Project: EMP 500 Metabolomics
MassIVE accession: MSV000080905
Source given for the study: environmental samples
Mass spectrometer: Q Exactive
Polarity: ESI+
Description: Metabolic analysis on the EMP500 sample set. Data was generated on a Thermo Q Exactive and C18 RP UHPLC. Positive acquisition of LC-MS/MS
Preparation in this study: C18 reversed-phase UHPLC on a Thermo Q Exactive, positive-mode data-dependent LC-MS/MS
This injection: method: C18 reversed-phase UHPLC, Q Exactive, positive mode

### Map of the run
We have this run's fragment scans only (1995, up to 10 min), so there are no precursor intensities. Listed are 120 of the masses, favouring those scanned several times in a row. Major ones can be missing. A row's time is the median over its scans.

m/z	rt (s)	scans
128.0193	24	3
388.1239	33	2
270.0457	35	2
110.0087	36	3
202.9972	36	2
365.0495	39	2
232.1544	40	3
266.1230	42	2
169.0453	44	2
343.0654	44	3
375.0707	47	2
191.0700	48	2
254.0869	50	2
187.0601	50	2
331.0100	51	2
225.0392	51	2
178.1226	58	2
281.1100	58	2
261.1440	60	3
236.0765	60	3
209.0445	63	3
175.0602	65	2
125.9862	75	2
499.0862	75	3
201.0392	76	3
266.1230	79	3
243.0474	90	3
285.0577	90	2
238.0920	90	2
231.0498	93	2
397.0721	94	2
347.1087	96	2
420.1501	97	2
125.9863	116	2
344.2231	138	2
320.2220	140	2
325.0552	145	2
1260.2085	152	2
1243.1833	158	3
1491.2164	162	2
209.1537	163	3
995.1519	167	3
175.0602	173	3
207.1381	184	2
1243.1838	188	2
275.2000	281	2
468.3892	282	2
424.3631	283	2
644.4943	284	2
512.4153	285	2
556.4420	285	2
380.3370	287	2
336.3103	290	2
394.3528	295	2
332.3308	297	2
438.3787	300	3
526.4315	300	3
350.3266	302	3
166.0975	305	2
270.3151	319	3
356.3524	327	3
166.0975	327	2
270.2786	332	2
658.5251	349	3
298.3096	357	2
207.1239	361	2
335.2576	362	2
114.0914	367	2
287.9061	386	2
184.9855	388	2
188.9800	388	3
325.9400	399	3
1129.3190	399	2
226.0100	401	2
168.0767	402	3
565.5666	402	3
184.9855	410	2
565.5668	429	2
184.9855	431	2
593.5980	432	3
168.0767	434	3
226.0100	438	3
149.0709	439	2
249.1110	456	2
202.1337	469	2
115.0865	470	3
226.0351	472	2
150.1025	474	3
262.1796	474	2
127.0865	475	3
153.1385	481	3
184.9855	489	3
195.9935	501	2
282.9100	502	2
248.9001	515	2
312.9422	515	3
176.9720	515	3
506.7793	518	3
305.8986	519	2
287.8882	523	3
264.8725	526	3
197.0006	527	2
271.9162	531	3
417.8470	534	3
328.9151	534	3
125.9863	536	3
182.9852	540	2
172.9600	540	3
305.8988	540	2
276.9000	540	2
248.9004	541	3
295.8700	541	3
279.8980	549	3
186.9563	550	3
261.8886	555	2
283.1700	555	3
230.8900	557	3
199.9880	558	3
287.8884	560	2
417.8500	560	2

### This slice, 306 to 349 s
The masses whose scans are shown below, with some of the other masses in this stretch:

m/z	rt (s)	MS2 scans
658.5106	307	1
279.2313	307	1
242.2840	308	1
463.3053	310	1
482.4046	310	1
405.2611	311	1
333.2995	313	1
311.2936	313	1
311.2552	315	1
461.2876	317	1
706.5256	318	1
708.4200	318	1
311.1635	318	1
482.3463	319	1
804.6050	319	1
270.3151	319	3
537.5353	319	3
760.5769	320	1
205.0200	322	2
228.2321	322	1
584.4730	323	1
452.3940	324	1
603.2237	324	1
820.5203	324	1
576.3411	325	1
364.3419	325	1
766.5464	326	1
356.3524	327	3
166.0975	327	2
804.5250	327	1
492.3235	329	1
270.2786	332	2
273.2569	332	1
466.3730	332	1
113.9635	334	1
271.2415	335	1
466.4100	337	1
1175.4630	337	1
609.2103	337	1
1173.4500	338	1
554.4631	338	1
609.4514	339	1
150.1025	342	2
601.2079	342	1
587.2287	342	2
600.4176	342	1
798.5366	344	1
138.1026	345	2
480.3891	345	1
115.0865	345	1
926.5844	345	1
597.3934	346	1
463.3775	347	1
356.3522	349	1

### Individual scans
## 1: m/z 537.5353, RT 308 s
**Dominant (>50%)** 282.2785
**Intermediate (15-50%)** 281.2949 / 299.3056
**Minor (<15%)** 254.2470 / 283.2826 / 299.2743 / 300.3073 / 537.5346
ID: Tentatively N-[2-(hexadecanoylamino)ethyl]hexadecanamide, CCCCCCCCCCCCCCCC(=O)NCCNC(=O)CCCCCCCCCCCCCCC or a related isomer (C34H68N2O2, [M+H]+). Estimated probability 0.68.
Peak assignments:
- m/z 537.5346 precursor
- m/z 299.3056 C18H39N2O+
- m/z 282.2785 C18H36NO+
- m/z 281.2949 C18H37N2+

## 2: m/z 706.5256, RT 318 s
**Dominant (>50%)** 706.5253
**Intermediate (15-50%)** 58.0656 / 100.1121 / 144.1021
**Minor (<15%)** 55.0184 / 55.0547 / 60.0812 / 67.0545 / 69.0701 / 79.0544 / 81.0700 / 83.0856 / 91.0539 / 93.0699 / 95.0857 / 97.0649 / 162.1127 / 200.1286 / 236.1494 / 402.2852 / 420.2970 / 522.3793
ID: Tentative formulas, best first: C41H72NO8+ 0.68. Top candidate: [M+H]+ of C41H71NO8. Under C41H72NO8+: fragment formulas: 522.3793 C30H52NO6+, 420.2970 C21H42NO7+, 402.2852 C21H40NO6+, 236.1494 C10H22NO5+, 200.1286 C10H18NO3+, 162.1127 C7H16NO3+, 144.1021 C7H14NO2+, 100.1121 C6H14N+, 97.0649 C6H9O+, 95.0857 C7H11+, 93.0699 C7H9+, 91.0539 C7H7+, 83.0856 C6H11+, 81.0700 C6H9+, 79.0544 C6H7+, 69.0701 C5H9+, 67.0545 C5H7+, 60.0812 C3H10N+, 58.0656 C3H8N+, 55.0547 C4H7+, 55.0184 C3H3O+. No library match.

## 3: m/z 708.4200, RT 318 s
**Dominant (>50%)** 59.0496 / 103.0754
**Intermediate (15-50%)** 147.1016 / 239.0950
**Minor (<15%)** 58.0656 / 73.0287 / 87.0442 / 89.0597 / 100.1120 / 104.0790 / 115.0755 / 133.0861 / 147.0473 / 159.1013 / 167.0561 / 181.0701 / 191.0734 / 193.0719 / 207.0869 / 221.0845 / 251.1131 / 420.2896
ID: Small ions: 133.0861 C6H13O3+, 100.1120 C6H14N+, 89.0597 C4H9O2+, 59.0496 C3H7O+. No confident formula. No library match.

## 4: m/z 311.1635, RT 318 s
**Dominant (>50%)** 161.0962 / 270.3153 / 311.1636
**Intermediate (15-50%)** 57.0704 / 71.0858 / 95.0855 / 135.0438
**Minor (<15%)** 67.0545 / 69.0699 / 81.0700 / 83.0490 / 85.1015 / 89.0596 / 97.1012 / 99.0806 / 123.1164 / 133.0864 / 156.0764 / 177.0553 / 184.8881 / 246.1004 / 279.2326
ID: Composition C20H23O3+; not identified further. Estimated probability 1.00.
Peak assignments:
- m/z 311.1636 precursor
- m/z 177.0553 C10H9O3+
- m/z 161.0962 C11H13O+
- m/z 135.0438 C8H7O2+
- m/z 123.1164 C9H15+
- m/z 99.0806 C6H11O+
- m/z 97.1012 C7H13+
- m/z 95.0855 C7H11+
- m/z 85.1015 C6H13+
- m/z 83.0490 C5H7O+
- m/z 81.0700 C6H9+
- m/z 71.0858 C5H11+
- m/z 69.0699 C5H9+
- m/z 67.0545 C5H7+
- m/z 57.0704 C4H9+

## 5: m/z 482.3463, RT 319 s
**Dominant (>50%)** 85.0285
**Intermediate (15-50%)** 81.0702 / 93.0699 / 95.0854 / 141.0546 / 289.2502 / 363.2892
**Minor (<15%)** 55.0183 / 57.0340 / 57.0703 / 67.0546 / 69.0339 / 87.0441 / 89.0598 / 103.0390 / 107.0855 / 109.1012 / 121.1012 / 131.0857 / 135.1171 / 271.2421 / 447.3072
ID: C27H48NO6+; most likely C27H44O6 as [M+NH4]+. No structure assigned. Estimated probability 0.94.
Peak assignments:
- m/z 363.2892 C23H39O3+
- m/z 271.2421 C20H31+
- m/z 141.0546 C7H9O3+
- m/z 135.1171 C10H15+
- m/z 131.0857 C10H11+
- m/z 121.1012 C9H13+
- m/z 109.1012 C8H13+
- m/z 107.0855 C8H11+
- m/z 103.0390 C4H7O3+
- m/z 95.0854 C7H11+
- m/z 93.0699 C7H9+
- m/z 87.0441 C4H7O2+
- m/z 85.0285 C4H5O2+
- m/z 81.0702 C6H9+
- m/z 69.0339 C4H5O+
- m/z 67.0546 C5H7+
- m/z 57.0703 C4H9+
- m/z 57.0340 C3H5O+
- m/z 55.0183 C3H3O+

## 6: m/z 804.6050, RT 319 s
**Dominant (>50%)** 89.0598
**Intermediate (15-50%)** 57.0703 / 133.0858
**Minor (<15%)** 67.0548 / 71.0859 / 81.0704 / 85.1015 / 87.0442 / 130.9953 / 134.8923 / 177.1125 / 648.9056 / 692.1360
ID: C40H86NO14+; most likely C40H82O14 as [M+NH4]+. No structure assigned. Estimated probability 0.93.
Possible structures for C40H82O14 [M+NH4]+ (probability):
- CCCCCCCCCCCCCCOCCOCCOCCOCCOCCOCCOCCOCCOCCOCCOCCOCCOCCO, p=0.51
- none of these, p=0.49
Peak assignments:
- m/z 177.1125 C8H17O4+
- m/z 133.0858 C6H13O3+
- m/z 89.0598 C4H9O2+
- m/z 87.0442 C4H7O2+
- m/z 85.1015 C6H13+
- m/z 81.0704 C6H9+
- m/z 71.0859 C5H11+
- m/z 67.0548 C5H7+
- m/z 57.0703 C4H9+

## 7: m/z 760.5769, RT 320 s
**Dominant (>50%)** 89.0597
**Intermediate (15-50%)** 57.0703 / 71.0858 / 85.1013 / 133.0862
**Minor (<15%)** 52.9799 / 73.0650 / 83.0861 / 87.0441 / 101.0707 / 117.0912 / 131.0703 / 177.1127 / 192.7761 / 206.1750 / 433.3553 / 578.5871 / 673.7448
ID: Tentatively CCCCCCCCCCCCCCOCCOCCOCCOCCOCCOCCOCCOCCOCCOCCOCCOCCO or a related isomer (C38H78O13, [M+NH4]+). Estimated probability 0.52. Likely class: Organooxygen compounds.
Peak assignments:
- m/z 177.1127 C8H17O4+
- m/z 133.0862 C6H13O3+
- m/z 117.0912 C6H13O2+
- m/z 89.0597 C4H9O2+
- m/z 87.0441 C4H7O2+
- m/z 85.1013 C6H13+
- m/z 83.0861 C6H11+
- m/z 73.0650 C4H9O+
- m/z 71.0858 C5H11+
- m/z 57.0703 C4H9+

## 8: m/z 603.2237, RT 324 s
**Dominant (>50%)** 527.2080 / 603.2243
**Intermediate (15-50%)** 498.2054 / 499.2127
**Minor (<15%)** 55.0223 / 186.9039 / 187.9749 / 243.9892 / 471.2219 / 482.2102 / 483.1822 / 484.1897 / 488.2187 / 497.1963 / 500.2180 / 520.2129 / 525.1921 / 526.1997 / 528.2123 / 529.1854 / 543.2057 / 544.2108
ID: Ion formula probably C35H31N4O6+. Estimated probability 0.57.
Possible structures for C35H30N4O6 [M+H]+ (probability):
- C=CC1=C(C)C2=NC1=CC1=C(C)C3=C(O)C(O)(C(=O)OC)C(=C4N=C(C=c5[nH]c(c(C=C)c5C)=C2)C(C)=C4C=CC(=O)O)C3=N1, p=0.46
- none of these, p=0.54
Peak assignments:
- m/z 603.2243 precursor
- m/z 543.2057 C33H27N4O4+ (loss of C2H4O2)
- m/z 529.1854 C32H25N4O4+ (loss of C3H6O2)
- m/z 527.2080 C33H27N4O3+ (loss of C2H4O3)
- m/z 525.1921 C33H25N4O3+ (loss of C2H6O3)

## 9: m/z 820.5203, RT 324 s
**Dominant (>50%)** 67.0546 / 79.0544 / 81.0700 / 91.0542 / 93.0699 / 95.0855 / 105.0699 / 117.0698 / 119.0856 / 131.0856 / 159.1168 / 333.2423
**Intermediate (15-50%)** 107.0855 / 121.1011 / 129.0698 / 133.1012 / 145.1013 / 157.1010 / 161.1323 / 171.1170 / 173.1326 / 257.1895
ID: Ion formula probably C45H74NO12+. Estimated probability 0.57.
Peak assignments:
- m/z 333.2423 C21H33O3+
- m/z 257.1895 C18H25O+
- m/z 173.1326 C13H17+
- m/z 171.1170 C13H15+
- m/z 161.1323 C12H17+
- m/z 159.1168 C12H15+
- m/z 157.1010 C12H13+
- m/z 145.1013 C11H13+
- m/z 133.1012 C10H13+
- m/z 131.0856 C10H11+
- m/z 129.0698 C10H9+
- m/z 121.1011 C9H13+
- m/z 119.0856 C9H11+
- m/z 117.0698 C9H9+
- m/z 107.0855 C8H11+
- m/z 105.0699 C8H9+
- m/z 95.0855 C7H11+
- m/z 93.0699 C7H9+
- m/z 91.0542 C7H7+
- m/z 81.0700 C6H9+
- m/z 79.0544 C6H7+
- m/z 67.0546 C5H7+

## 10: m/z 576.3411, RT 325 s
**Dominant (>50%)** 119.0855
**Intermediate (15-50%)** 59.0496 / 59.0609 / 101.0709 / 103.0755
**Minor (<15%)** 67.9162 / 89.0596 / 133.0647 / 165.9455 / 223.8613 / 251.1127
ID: Small ions: 119.0855 C9H11+, 101.0709 C4H9N2O+, 89.0596 C4H9O2+, 59.0609 C2H7N2+, 59.0496 C3H7O+. No confident formula. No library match.

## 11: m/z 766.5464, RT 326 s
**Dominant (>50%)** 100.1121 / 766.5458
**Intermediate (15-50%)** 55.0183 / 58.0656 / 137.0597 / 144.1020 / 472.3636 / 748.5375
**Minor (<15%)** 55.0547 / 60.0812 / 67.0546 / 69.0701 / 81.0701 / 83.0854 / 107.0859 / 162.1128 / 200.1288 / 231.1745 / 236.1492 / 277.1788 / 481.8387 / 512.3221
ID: Neutral losses: H2O to 748.5375. Small ions: 162.1128 C7H16NO3+, 107.0859 C8H11+, 100.1121 C6H14N+, 83.0854 C6H11+, 81.0701 C6H9+, 69.0701 C5H9+, 67.0546 C5H7+, 60.0812 C3H10N+, 58.0656 C3H8N+, 55.0547 C4H7+, 55.0183 C3H3O+. No confident formula. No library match.

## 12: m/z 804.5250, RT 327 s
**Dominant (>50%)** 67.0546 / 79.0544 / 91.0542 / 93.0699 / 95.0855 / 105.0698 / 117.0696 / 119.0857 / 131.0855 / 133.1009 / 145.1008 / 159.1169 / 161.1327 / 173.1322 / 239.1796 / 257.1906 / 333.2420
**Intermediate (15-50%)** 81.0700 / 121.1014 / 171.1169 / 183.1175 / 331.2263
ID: Ion formula probably C45H74NO11+. Estimated probability 0.57.
Peak assignments:
- m/z 333.2420 C21H33O3+
- m/z 331.2263 C21H31O3+
- m/z 257.1906 C18H25O+
- m/z 239.1796 C18H23+
- m/z 183.1175 C14H15+
- m/z 173.1322 C13H17+
- m/z 171.1169 C13H15+
- m/z 161.1327 C12H17+
- m/z 159.1169 C12H15+
- m/z 145.1008 C11H13+
- m/z 133.1009 C10H13+
- m/z 131.0855 C10H11+
- m/z 121.1014 C9H13+
- m/z 119.0857 C9H11+
- m/z 117.0696 C9H9+
- m/z 105.0698 C8H9+
- m/z 95.0855 C7H11+
- m/z 93.0699 C7H9+
- m/z 91.0542 C7H7+
- m/z 81.0700 C6H9+
- m/z 79.0544 C6H7+
- m/z 67.0546 C5H7+

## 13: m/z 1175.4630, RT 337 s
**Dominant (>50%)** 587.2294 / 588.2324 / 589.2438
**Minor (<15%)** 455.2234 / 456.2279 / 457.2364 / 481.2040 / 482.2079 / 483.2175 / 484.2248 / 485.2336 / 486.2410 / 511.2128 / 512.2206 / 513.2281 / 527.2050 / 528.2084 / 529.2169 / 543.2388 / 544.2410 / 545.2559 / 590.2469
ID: Ion formula probably C70H61N8O10+. The selected precursor is its M+2 isotope peak.

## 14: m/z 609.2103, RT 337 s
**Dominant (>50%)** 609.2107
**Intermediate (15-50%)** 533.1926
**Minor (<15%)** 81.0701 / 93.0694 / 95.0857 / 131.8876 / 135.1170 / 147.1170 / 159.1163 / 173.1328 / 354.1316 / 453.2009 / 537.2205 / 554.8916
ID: Ion formula probably C35H30N4NaO5+. This ion alone may not settle the call.

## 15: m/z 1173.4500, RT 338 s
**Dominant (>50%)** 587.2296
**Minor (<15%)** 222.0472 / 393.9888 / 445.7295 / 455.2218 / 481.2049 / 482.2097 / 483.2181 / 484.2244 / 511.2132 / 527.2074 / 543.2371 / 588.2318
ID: Ion formula probably C70H61N8O10+. Some main peaks are unassigned, so the spectrum may be mixed.

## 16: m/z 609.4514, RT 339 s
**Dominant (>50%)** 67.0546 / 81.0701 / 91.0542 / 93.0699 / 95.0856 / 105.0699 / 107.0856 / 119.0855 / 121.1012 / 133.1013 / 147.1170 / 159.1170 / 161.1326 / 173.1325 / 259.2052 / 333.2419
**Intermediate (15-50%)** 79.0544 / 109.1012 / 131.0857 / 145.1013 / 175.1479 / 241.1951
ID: Ion formula probably C39H61O5+.
Peak assignments:
- m/z 333.2419 C21H33O3+
- m/z 259.2052 C18H27O+
- m/z 241.1951 C18H25+
- m/z 175.1479 C13H19+
- m/z 173.1325 C13H17+
- m/z 161.1326 C12H17+
- m/z 159.1170 C12H15+
- m/z 147.1170 C11H15+
- m/z 145.1013 C11H13+
- m/z 133.1013 C10H13+
- m/z 131.0857 C10H11+
- m/z 121.1012 C9H13+
- m/z 119.0855 C9H11+
- m/z 109.1012 C8H13+
- m/z 107.0856 C8H11+
- m/z 105.0699 C8H9+
- m/z 95.0856 C7H11+
- m/z 93.0699 C7H9+
- m/z 91.0542 C7H7+
- m/z 81.0701 C6H9+
- m/z 79.0544 C6H7+
- m/z 67.0546 C5H7+

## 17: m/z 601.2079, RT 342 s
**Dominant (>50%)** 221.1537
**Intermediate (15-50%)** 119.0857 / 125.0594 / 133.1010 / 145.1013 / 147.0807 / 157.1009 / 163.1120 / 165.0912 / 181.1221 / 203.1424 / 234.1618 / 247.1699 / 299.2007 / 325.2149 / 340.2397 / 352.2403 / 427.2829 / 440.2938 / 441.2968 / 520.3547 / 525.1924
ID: Small ions: 163.1120 C11H15O+, 157.1009 C12H13+, 145.1013 C11H13+, 133.1010 C10H13+, 119.0857 C9H11+. No confident formula. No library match.

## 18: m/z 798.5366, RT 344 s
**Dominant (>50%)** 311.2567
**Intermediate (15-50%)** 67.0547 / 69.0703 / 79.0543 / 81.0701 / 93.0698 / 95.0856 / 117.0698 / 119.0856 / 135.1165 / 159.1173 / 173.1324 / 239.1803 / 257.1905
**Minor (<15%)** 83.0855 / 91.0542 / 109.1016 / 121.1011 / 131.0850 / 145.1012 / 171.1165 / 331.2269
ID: Small ions: 173.1324 C13H17+, 171.1165 C13H15+, 159.1173 C12H15+, 145.1012 C11H13+, 135.1165 C10H15+, 131.0850 C10H11+, 121.1011 C9H13+, 119.0856 C9H11+, 117.0698 C9H9+, 109.1016 C8H13+, 95.0856 C7H11+, 93.0698 C7H9+, 91.0542 C7H7+, 83.0855 C6H11+, 81.0701 C6H9+, 79.0543 C6H7+, 69.0703 C5H9+, 67.0547 C5H7+. No confident formula. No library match.

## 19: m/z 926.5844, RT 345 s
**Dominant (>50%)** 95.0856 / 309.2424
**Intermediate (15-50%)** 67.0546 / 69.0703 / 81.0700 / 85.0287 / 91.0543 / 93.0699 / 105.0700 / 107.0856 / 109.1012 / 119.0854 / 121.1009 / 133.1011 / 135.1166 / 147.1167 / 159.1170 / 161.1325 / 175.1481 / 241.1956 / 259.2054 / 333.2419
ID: Level 3: DGDG 16:2_18:4 | C49H80O15 | [M+NH4]+.
Peak assignments:
- m/z 333.2419 C21H33O3+
- m/z 309.2424 C19H33O3+
- m/z 259.2054 C18H27O+
- m/z 241.1956 C18H25+
- m/z 175.1481 C13H19+
- m/z 161.1325 C12H17+
- m/z 159.1170 C12H15+
- m/z 147.1167 C11H15+
- m/z 135.1166 C10H15+
- m/z 133.1011 C10H13+
- m/z 121.1009 C9H13+
- m/z 119.0854 C9H11+
- m/z 109.1012 C8H13+
- m/z 107.0856 C8H11+
- m/z 105.0700 C8H9+
- m/z 95.0856 C7H11+
- m/z 93.0699 C7H9+
- m/z 91.0543 C7H7+
- m/z 85.0287 C4H5O2+
- m/z 81.0700 C6H9+
- m/z 69.0703 C5H9+
- m/z 67.0546 C5H7+

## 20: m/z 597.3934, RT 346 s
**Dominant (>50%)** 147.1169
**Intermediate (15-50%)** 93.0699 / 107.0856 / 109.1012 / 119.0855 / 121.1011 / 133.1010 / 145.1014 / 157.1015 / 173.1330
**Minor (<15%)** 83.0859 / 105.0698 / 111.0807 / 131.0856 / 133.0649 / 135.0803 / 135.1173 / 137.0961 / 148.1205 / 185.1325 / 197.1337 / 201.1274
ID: Composition C40H53O4+; not identified further. Estimated probability 1.00. Likely class: Prenol lipids.
Peak assignments:
- m/z 201.1274 C14H17O+
- m/z 197.1337 C15H17+
- m/z 185.1325 C14H17+
- m/z 173.1330 C13H17+
- m/z 157.1015 C12H13+
- m/z 147.1169 C11H15+
- m/z 145.1014 C11H13+
- m/z 137.0961 C9H13O+
- m/z 135.1173 C10H15+
- m/z 135.0803 C9H11O+
- m/z 133.1010 C10H13+
- m/z 133.0649 C9H9O+
- m/z 131.0856 C10H11+
- m/z 121.1011 C9H13+
- m/z 119.0855 C9H11+
- m/z 111.0807 C7H11O+
- m/z 109.1012 C8H13+
- m/z 107.0856 C8H11+
- m/z 105.0698 C8H9+
- m/z 93.0699 C7H9+
- m/z 83.0859 C6H11+

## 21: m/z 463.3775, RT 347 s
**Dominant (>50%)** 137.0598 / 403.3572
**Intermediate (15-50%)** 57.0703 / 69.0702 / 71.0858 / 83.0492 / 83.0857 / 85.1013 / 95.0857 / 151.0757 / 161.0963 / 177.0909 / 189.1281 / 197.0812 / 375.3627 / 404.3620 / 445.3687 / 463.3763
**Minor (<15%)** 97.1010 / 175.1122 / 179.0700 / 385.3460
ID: Composition C29H51O4+; not identified further. Estimated probability 0.98.
Peak assignments:
- m/z 463.3763 precursor
- m/z 445.3687 C29H49O3+ (loss of H2O)
- m/z 403.3572 C27H47O2+ (loss of C2H4O2)
- m/z 385.3460 C27H45O+ (loss of C2H6O3)
- m/z 375.3627 C26H47O+ (loss of C3H4O3)
- m/z 197.0812 C10H13O4+
- m/z 189.1281 C13H17O+
- m/z 179.0700 C10H11O3+
- m/z 177.0909 C11H13O2+
- m/z 175.1122 C12H15O+
- m/z 161.0963 C11H13O+
- m/z 151.0757 C9H11O2+
- m/z 137.0598 C8H9O2+
- m/z 97.1010 C7H13+
- m/z 95.0857 C7H11+
- m/z 85.1013 C6H13+
- m/z 83.0857 C6H11+
- m/z 83.0492 C5H7O+
- m/z 71.0858 C5H11+
- m/z 69.0702 C5H9+
- m/z 57.0703 C4H9+

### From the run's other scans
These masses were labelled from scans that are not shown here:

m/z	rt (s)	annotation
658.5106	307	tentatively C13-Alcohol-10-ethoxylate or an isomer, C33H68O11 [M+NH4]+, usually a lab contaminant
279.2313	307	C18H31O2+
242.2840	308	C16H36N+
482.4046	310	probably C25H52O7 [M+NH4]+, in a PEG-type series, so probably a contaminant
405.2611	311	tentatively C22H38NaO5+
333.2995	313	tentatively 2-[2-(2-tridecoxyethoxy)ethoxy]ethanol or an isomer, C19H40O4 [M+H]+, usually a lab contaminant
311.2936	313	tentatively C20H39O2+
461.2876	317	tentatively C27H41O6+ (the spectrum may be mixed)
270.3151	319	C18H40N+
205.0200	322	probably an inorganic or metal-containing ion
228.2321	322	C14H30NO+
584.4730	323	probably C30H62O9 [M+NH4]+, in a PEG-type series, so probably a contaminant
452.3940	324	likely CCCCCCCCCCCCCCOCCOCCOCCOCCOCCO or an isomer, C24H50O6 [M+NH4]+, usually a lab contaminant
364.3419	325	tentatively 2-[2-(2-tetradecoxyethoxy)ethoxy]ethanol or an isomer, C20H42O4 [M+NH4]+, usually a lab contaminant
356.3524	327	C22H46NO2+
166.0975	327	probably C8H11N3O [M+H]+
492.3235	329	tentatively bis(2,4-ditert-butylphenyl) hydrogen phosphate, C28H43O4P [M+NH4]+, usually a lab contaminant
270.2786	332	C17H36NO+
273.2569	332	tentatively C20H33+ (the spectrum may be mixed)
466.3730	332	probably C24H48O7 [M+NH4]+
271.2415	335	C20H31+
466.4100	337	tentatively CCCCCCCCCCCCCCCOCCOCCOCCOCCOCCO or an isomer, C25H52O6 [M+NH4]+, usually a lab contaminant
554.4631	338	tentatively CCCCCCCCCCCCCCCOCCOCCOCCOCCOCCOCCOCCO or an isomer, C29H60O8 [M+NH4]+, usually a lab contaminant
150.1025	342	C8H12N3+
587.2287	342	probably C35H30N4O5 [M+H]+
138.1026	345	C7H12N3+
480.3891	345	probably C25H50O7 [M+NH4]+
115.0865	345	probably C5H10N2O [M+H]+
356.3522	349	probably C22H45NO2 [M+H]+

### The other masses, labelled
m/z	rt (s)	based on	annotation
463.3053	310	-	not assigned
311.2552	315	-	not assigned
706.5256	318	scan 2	not assigned
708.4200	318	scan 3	not assigned
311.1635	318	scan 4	C20H23O3+
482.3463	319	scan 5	probably C27H44O6 [M+NH4]+
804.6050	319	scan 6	probably C40H82O14 [M+NH4]+
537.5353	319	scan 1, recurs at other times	tentatively N-[2-(hexadecanoylamino)ethyl]hexadecanamide or an isomer, C34H68N2O2 [M+H]+, usually a lab contaminant (perhaps background, or a peak's tail)
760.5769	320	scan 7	tentatively CCCCCCCCCCCCCCOCCOCCOCCOCCOCCOCCOCCOCCOCCOCCOCCOCCO or an isomer, C38H78O13 [M+NH4]+, usually a lab contaminant
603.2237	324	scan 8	tentatively C35H31N4O6+
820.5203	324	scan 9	tentatively C45H74NO12+
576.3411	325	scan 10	not assigned
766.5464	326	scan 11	not assigned
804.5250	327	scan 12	tentatively C45H74NO11+
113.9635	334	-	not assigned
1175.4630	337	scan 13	perhaps an isotope peak of C70H61N8O10+
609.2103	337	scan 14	tentatively C35H30N4NaO5+
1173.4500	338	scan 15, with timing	probably [2M+H]+ of the molecule that gives 587.2287 (C35H30N4O5)
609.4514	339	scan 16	tentatively C39H61O5+
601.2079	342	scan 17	not assigned
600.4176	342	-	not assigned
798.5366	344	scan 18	not assigned
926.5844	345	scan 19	DGDG 16:2_18:4, C49H80O15 [M+NH4]+
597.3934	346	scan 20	C40H53O4+
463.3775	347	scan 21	C29H51O4+

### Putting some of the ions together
- At 342 s, 2 masses probably come from one molecule, C35H30N4O5: 587.2287 [M+H]+ and 1173.4500 [2M+H]+.